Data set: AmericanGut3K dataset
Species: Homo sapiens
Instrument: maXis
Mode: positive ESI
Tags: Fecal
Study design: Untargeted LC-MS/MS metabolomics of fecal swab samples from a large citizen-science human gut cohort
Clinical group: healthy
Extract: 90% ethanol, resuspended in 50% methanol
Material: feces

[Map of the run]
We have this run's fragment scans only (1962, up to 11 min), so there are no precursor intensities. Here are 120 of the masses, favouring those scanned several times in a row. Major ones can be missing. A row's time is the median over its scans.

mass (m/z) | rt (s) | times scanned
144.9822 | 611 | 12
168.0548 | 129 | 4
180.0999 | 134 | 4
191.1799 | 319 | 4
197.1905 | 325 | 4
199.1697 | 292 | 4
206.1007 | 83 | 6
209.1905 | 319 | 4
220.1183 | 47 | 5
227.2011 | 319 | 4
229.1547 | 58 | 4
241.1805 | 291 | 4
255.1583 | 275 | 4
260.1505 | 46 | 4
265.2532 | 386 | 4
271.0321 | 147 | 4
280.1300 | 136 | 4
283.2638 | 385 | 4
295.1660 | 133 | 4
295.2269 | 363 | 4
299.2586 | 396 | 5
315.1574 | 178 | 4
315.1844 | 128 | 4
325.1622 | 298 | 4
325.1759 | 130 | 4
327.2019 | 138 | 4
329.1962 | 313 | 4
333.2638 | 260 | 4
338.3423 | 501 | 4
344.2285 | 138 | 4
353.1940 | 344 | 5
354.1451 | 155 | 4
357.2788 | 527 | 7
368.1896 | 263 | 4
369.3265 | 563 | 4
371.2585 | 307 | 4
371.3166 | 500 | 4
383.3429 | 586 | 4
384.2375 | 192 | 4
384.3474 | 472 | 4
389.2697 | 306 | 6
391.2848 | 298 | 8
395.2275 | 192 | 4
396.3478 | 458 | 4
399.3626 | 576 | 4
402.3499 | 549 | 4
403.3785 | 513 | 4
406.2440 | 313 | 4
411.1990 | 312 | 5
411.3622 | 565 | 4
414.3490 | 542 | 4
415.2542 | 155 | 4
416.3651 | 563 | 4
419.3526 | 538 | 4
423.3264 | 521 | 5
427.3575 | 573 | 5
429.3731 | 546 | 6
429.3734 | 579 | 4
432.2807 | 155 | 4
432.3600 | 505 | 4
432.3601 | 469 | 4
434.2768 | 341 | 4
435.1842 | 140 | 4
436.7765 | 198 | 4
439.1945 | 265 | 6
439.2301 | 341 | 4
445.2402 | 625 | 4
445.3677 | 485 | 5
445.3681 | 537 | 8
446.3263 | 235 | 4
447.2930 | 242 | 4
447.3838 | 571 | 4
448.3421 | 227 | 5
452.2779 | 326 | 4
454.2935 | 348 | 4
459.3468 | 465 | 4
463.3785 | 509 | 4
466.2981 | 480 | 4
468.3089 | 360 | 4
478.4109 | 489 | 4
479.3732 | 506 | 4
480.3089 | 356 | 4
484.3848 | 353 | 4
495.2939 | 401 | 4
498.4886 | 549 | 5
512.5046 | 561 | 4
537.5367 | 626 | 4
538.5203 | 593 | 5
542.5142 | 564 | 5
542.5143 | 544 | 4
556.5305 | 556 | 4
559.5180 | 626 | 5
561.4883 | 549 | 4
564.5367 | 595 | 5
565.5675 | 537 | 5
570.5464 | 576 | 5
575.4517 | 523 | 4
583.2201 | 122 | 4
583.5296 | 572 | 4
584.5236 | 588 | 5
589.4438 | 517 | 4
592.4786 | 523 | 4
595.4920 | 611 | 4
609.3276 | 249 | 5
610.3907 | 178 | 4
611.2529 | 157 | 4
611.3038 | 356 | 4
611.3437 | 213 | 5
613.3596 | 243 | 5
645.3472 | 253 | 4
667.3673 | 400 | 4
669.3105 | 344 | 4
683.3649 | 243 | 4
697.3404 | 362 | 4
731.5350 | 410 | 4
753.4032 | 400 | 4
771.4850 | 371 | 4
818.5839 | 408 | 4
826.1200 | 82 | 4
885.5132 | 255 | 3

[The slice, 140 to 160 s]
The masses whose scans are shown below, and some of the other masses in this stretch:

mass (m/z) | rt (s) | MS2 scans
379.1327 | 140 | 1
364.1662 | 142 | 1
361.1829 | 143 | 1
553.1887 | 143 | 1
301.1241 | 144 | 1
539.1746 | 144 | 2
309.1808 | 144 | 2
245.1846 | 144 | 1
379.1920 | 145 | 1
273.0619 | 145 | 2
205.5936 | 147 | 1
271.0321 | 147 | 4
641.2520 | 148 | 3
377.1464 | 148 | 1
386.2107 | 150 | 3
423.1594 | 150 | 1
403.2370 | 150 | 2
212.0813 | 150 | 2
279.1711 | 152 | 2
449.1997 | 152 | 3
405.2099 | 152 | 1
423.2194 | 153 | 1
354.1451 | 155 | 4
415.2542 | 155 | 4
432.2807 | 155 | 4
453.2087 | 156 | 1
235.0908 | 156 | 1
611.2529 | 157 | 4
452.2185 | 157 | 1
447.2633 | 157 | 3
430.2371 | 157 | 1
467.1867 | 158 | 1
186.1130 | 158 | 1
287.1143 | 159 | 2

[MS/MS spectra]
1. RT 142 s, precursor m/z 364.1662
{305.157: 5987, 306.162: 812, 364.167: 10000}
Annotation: Composition C21H22N3O3+; not identified further. This scan alone may not settle the call.

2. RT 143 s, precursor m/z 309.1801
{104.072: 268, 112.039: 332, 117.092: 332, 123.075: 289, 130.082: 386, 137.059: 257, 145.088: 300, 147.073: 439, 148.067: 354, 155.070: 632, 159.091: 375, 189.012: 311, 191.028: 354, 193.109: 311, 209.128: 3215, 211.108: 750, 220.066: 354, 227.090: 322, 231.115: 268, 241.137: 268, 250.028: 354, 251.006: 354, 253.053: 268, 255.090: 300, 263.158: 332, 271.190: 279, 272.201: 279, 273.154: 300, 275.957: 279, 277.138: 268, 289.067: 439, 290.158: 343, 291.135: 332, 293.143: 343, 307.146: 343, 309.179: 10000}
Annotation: Ion formula probably C16H25N2O4+. This scan alone may not settle the call.
Fragment ions:
  112.039 C5H6NO2+
  117.092 C6H13O2+
  137.059 C8H9O2+
  155.070 C8H11O3+
  159.091 C10H11N2+
  209.128 C11H17N2O2+
  211.108 C10H15N2O3+ (loss of C6H10O)
  309.179 C16H25N2O4+ precursor

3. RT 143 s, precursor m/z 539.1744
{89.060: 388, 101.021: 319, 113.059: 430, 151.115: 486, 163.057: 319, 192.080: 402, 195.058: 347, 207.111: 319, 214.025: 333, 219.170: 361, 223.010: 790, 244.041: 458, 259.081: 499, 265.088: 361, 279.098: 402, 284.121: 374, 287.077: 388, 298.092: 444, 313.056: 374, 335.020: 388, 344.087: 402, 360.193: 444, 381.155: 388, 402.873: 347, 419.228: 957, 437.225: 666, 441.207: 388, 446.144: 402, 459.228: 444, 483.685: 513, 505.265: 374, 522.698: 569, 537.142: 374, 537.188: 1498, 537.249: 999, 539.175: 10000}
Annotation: By mass alone: 113.059 C6H9O2+, 89.060 C4H9O2+. Possible markers: 89.060 (polyethylene glycol unit).

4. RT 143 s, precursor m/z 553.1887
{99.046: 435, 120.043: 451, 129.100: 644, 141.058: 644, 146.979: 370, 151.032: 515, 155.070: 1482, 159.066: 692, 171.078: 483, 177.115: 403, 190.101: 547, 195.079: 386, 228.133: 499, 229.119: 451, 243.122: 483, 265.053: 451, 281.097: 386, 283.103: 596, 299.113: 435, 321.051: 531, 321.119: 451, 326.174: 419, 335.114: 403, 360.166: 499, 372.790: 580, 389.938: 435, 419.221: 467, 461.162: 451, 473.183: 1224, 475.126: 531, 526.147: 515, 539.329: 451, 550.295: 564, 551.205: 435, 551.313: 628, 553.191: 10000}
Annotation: By mass alone: 159.066 C8H7N4+, 155.070 C8H11O3+.

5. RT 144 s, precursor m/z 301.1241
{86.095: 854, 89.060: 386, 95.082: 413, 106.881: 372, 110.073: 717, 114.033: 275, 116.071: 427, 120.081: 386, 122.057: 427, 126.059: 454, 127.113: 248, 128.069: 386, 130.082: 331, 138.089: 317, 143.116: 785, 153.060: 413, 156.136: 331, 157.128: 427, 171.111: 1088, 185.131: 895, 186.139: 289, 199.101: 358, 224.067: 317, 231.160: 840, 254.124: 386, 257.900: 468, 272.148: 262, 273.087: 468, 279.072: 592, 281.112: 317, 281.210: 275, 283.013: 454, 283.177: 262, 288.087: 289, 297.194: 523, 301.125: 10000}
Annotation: By mass alone: 89.060 C4H9O2+. Possible markers: 89.060 (polyethylene glycol unit).

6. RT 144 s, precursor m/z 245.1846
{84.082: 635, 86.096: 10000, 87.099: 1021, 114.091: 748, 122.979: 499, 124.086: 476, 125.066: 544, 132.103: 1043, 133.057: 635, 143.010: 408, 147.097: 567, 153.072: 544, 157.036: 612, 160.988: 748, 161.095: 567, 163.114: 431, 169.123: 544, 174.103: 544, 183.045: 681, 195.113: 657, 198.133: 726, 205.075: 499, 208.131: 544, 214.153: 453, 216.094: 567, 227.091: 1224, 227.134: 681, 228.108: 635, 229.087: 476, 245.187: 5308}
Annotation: By mass alone: 169.123 C10H17O2+, 86.096 C5H12N+. Possible markers: 86.096 (leucine or isoleucine immonium).

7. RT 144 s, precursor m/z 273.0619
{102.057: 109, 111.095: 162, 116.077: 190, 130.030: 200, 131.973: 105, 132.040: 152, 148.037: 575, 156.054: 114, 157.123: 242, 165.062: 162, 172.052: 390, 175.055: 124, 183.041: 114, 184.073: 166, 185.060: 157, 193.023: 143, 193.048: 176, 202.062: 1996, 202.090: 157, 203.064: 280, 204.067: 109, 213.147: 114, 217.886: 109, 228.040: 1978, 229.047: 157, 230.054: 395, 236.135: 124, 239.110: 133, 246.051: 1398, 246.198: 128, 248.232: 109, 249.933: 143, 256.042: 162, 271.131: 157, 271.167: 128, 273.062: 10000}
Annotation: Ion formula probably C12H9N4O4+. This scan alone may not settle the call.
Fragment ions:
  148.037 C6H4N4O+•
  202.062 C10H8N3O2+ (loss of C2HNO2)
  228.040 C11H6N3O3+ (loss of CH3NO)
  246.051 C11H8N3O4+ (loss of HCN)
  273.062 C12H9N4O4+ precursor

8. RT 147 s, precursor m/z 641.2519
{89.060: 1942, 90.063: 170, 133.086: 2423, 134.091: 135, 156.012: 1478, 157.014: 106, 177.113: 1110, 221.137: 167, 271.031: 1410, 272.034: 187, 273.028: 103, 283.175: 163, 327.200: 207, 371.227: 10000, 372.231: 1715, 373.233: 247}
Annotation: By mass alone: 133.086 C6H13O3+, 89.060 C4H9O2+. Possible markers: 133.086 (polyethylene glycol unit), 89.060 (polyethylene glycol unit).

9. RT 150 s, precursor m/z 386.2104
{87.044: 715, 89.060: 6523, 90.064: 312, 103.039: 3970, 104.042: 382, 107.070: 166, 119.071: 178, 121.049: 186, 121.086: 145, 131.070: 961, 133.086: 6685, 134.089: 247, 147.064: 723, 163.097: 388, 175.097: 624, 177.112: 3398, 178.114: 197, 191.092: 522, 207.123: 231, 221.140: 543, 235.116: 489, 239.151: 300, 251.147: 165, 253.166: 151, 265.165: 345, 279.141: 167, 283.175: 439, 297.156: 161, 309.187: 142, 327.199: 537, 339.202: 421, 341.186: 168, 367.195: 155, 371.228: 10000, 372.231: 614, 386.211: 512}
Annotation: Probably not a sample metabolite as such: magnesium adduct ion, MgC13H34N2O9+.

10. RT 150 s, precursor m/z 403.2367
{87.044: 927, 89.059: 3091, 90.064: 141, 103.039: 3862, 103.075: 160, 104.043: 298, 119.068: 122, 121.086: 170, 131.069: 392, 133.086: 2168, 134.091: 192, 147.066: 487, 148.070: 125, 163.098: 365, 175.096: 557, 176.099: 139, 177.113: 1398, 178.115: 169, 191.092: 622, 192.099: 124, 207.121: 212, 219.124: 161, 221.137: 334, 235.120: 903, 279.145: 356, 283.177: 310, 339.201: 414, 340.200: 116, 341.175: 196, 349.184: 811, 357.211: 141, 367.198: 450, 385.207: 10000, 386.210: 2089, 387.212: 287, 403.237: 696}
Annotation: Probably not a sample metabolite as such: magnesium adduct ion, MgC14H36N4O6Na+.

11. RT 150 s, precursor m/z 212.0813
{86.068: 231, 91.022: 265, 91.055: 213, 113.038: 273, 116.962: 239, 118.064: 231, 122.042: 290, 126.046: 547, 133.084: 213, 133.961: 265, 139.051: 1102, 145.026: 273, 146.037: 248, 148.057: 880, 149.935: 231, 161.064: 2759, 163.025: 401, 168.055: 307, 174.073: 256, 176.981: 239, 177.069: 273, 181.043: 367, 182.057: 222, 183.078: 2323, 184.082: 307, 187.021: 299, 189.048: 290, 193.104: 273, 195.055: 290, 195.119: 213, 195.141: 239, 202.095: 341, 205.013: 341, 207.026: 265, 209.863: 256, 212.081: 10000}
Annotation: Mass differences fit NH3 to 195.055. By mass alone: 168.055 C10H6N3+, 91.055 C7H7+.

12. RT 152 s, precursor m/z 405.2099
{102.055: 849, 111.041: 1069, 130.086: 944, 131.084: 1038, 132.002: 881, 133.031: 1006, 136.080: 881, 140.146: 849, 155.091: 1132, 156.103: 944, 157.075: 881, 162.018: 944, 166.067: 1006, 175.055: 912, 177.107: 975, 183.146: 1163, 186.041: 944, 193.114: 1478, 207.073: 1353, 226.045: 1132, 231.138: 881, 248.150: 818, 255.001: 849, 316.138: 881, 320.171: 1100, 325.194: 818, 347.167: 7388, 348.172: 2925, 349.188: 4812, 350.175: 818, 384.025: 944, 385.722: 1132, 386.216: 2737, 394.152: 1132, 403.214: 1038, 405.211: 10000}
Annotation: By mass alone: 102.055 C4H8NO2+.

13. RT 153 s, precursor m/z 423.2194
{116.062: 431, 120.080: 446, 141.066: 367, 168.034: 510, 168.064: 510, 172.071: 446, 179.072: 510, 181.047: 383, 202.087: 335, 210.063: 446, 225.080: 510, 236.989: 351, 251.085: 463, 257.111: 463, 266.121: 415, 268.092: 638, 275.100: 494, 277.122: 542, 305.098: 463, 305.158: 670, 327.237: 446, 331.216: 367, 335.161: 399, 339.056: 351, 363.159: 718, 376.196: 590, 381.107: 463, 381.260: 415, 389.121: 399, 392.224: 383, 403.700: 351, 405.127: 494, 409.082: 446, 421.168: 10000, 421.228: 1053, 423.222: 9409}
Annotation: Ion formula probably C26H32ClN2O+. This scan alone may not settle the call. Much of the strong signal is not assigned to this ion.

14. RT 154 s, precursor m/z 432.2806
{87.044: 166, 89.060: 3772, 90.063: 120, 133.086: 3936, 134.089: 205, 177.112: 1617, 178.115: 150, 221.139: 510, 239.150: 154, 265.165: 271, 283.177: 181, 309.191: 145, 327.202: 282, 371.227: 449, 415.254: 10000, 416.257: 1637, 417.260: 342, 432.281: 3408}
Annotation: [M+NH4]+ of C18H38O10, probably Nonaethylene glycol, OCCOCCOCCOCCOCCOCCOCCOCCOCCO.
Fragment ions:
  89.060 C4H9O2+ from *CCOCCO
  133.086 C6H13O3+ from *CCOCCOCCO
  177.112 C8H17O4+ from *CCOCCOCCOCCO
  221.139 C10H21O5+ from *CCOCCOCCOCCOCCO
  371.227 C16H35O9+ from *OCCOCCOCCOCCOCCOCCOCCOCCO
  415.254 C18H39O10+ (loss of NH3)
  432.281 C18H42NO10+ precursor
Possible structures for C18H38O10 [M+NH4]+ (probability):
  Nonaethylene glycol, OCCOCCOCCOCCOCCOCCOCCOCCOCCO, p=87%
  none of these, p=13%

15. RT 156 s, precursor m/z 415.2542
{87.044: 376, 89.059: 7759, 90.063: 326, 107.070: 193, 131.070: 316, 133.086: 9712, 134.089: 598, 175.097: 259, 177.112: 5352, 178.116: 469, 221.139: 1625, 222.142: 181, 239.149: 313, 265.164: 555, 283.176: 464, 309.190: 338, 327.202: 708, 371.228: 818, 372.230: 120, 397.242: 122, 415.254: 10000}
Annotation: Elutes with scan 14, and together they fit one molecule, C18H38O10, as [M+NH4]+ there and [M+H]+ here. Nonaethylene glycol, C18H38O10, [M+H]+, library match (level 2). SMILES OCCOCCOCCOCCOCCOCCOCCOCCOCCO.
Fragment ions:
  87.044 C4H7O2+
  89.059 C4H9O2+ from *CCOCCO
  107.070 C4H11O3+ from *OCCOCCO
  131.070 C6H11O3+
  133.086 C6H13O3+ from *CCOCCOCCO
  175.097 C8H15O4+
  177.112 C8H17O4+ from *CCOCCOCCOCCO
  221.139 C10H21O5+ from *CCOCCOCCOCCOCCO
  239.149 C10H23O6+ from *OCCOCCOCCOCCOCCO
  265.164 C12H25O6+ from *CCOCCOCCOCCOCCOCCO
  283.176 C12H27O7+ from *OCCOCCOCCOCCOCCOCCO
  309.190 C14H29O7+ from *CCOCCOCCOCCOCCOCCOCCO
  327.202 C14H31O8+ from *OCCOCCOCCOCCOCCOCCOCCO
  371.228 C16H35O9+ (loss of C2H4O)
  397.242 C18H37O9+ (loss of H2O)
  415.254 C18H39O10+ precursor

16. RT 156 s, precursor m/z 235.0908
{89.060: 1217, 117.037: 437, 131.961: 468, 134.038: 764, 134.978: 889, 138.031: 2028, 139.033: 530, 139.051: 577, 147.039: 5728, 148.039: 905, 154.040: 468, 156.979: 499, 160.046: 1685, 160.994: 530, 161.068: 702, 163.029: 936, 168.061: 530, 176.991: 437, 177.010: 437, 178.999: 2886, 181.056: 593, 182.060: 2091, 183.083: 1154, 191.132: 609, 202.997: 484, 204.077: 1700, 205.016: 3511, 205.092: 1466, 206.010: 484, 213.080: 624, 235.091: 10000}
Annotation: By mass alone: 89.060 C4H9O2+. Possible markers: 89.060 (polyethylene glycol unit).

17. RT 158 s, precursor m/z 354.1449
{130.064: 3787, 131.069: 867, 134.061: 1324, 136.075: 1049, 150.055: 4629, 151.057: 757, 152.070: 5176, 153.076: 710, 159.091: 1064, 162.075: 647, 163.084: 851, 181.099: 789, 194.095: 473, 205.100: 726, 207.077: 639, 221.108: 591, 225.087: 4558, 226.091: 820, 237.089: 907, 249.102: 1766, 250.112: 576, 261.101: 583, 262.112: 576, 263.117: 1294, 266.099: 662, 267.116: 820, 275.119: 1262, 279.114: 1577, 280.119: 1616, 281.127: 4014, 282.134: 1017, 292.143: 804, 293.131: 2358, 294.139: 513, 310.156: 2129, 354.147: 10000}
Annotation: Ion C19H20N3O4+, likely [M+H]+ of C19H19N3O4; structure open. This scan alone may not settle the call.
Fragment ions:
  130.064 C9H8N+
  136.075 C8H10NO+
  150.055 C8H8NO2+
  152.070 C8H10NO2+
  159.091 C10H11N2+
  162.075 C6H12NO4+
  207.077 C10H11N2O3+
  221.108 C15H13N2+
  225.087 C10H13N2O4+
  249.102 C16H13N2O+
  261.101 C17H13N2O+ (loss of C2H7NO3)
  275.119 C18H15N2O+ (loss of CH5NO3)
  279.114 C17H15N2O2+ (loss of C2H5NO2)
  310.156 C18H20N3O2+ (loss of CO2)
  354.147 C19H20N3O4+ precursor
Possible structures for C19H19N3O4 [M+H]+ (probability):
  Cc1ncc(CO)c(C2NC(C(=O)O)Cc3c2[nH]c2ccccc32)c1O, p=33%
  Cc1ncc(CO)c(C=NC(Cc2c[nH]c3ccccc23)C(=O)O)c1O, p=7%
  none of these, p=60%

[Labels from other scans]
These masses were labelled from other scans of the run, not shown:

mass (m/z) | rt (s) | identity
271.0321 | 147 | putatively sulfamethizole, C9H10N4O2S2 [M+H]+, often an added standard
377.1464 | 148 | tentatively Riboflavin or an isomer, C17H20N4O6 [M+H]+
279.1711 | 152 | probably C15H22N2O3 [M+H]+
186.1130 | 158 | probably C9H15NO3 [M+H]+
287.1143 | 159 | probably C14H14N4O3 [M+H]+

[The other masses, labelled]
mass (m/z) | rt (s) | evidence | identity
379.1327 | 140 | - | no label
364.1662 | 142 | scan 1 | probably C21H22N3O3+
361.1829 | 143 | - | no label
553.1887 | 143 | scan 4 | no label
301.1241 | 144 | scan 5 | no label
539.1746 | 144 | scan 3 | no label
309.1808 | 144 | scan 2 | tentatively C16H25N2O4+
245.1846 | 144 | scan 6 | no label
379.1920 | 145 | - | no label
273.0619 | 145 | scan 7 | tentatively C12H9N4O4+
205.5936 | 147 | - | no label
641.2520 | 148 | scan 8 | no label
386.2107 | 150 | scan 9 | probably a magnesium adduct ion
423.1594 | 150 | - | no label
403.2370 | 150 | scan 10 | probably a magnesium adduct ion
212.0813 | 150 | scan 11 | no label
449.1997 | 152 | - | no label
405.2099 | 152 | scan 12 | no label
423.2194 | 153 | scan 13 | tentatively C26H32ClN2O+ (the spectrum may be mixed)
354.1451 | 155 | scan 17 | probably C19H19N3O4 [M+H]+
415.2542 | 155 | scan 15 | putatively Nonaethylene glycol, C18H38O10 [M+H]+, usually a lab contaminant
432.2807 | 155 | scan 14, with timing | probably [M+NH4]+ of the molecule that gives 415.2542 (putatively Nonaethylene glycol), usually a lab contaminant
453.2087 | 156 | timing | probably [M+K]+ of the molecule that gives 415.2542 (putatively Nonaethylene glycol), usually a lab contaminant
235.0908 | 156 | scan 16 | no label
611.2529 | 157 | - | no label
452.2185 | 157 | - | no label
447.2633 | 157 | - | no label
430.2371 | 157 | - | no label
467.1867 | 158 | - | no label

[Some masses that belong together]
- At 155 s, 3 masses probably come from one molecule, putatively Nonaethylene glycol (C18H38O10), usually a lab contaminant: 415.2542 [M+H]+, 432.2807 [M+NH4]+ and 453.2087 [M+K]+.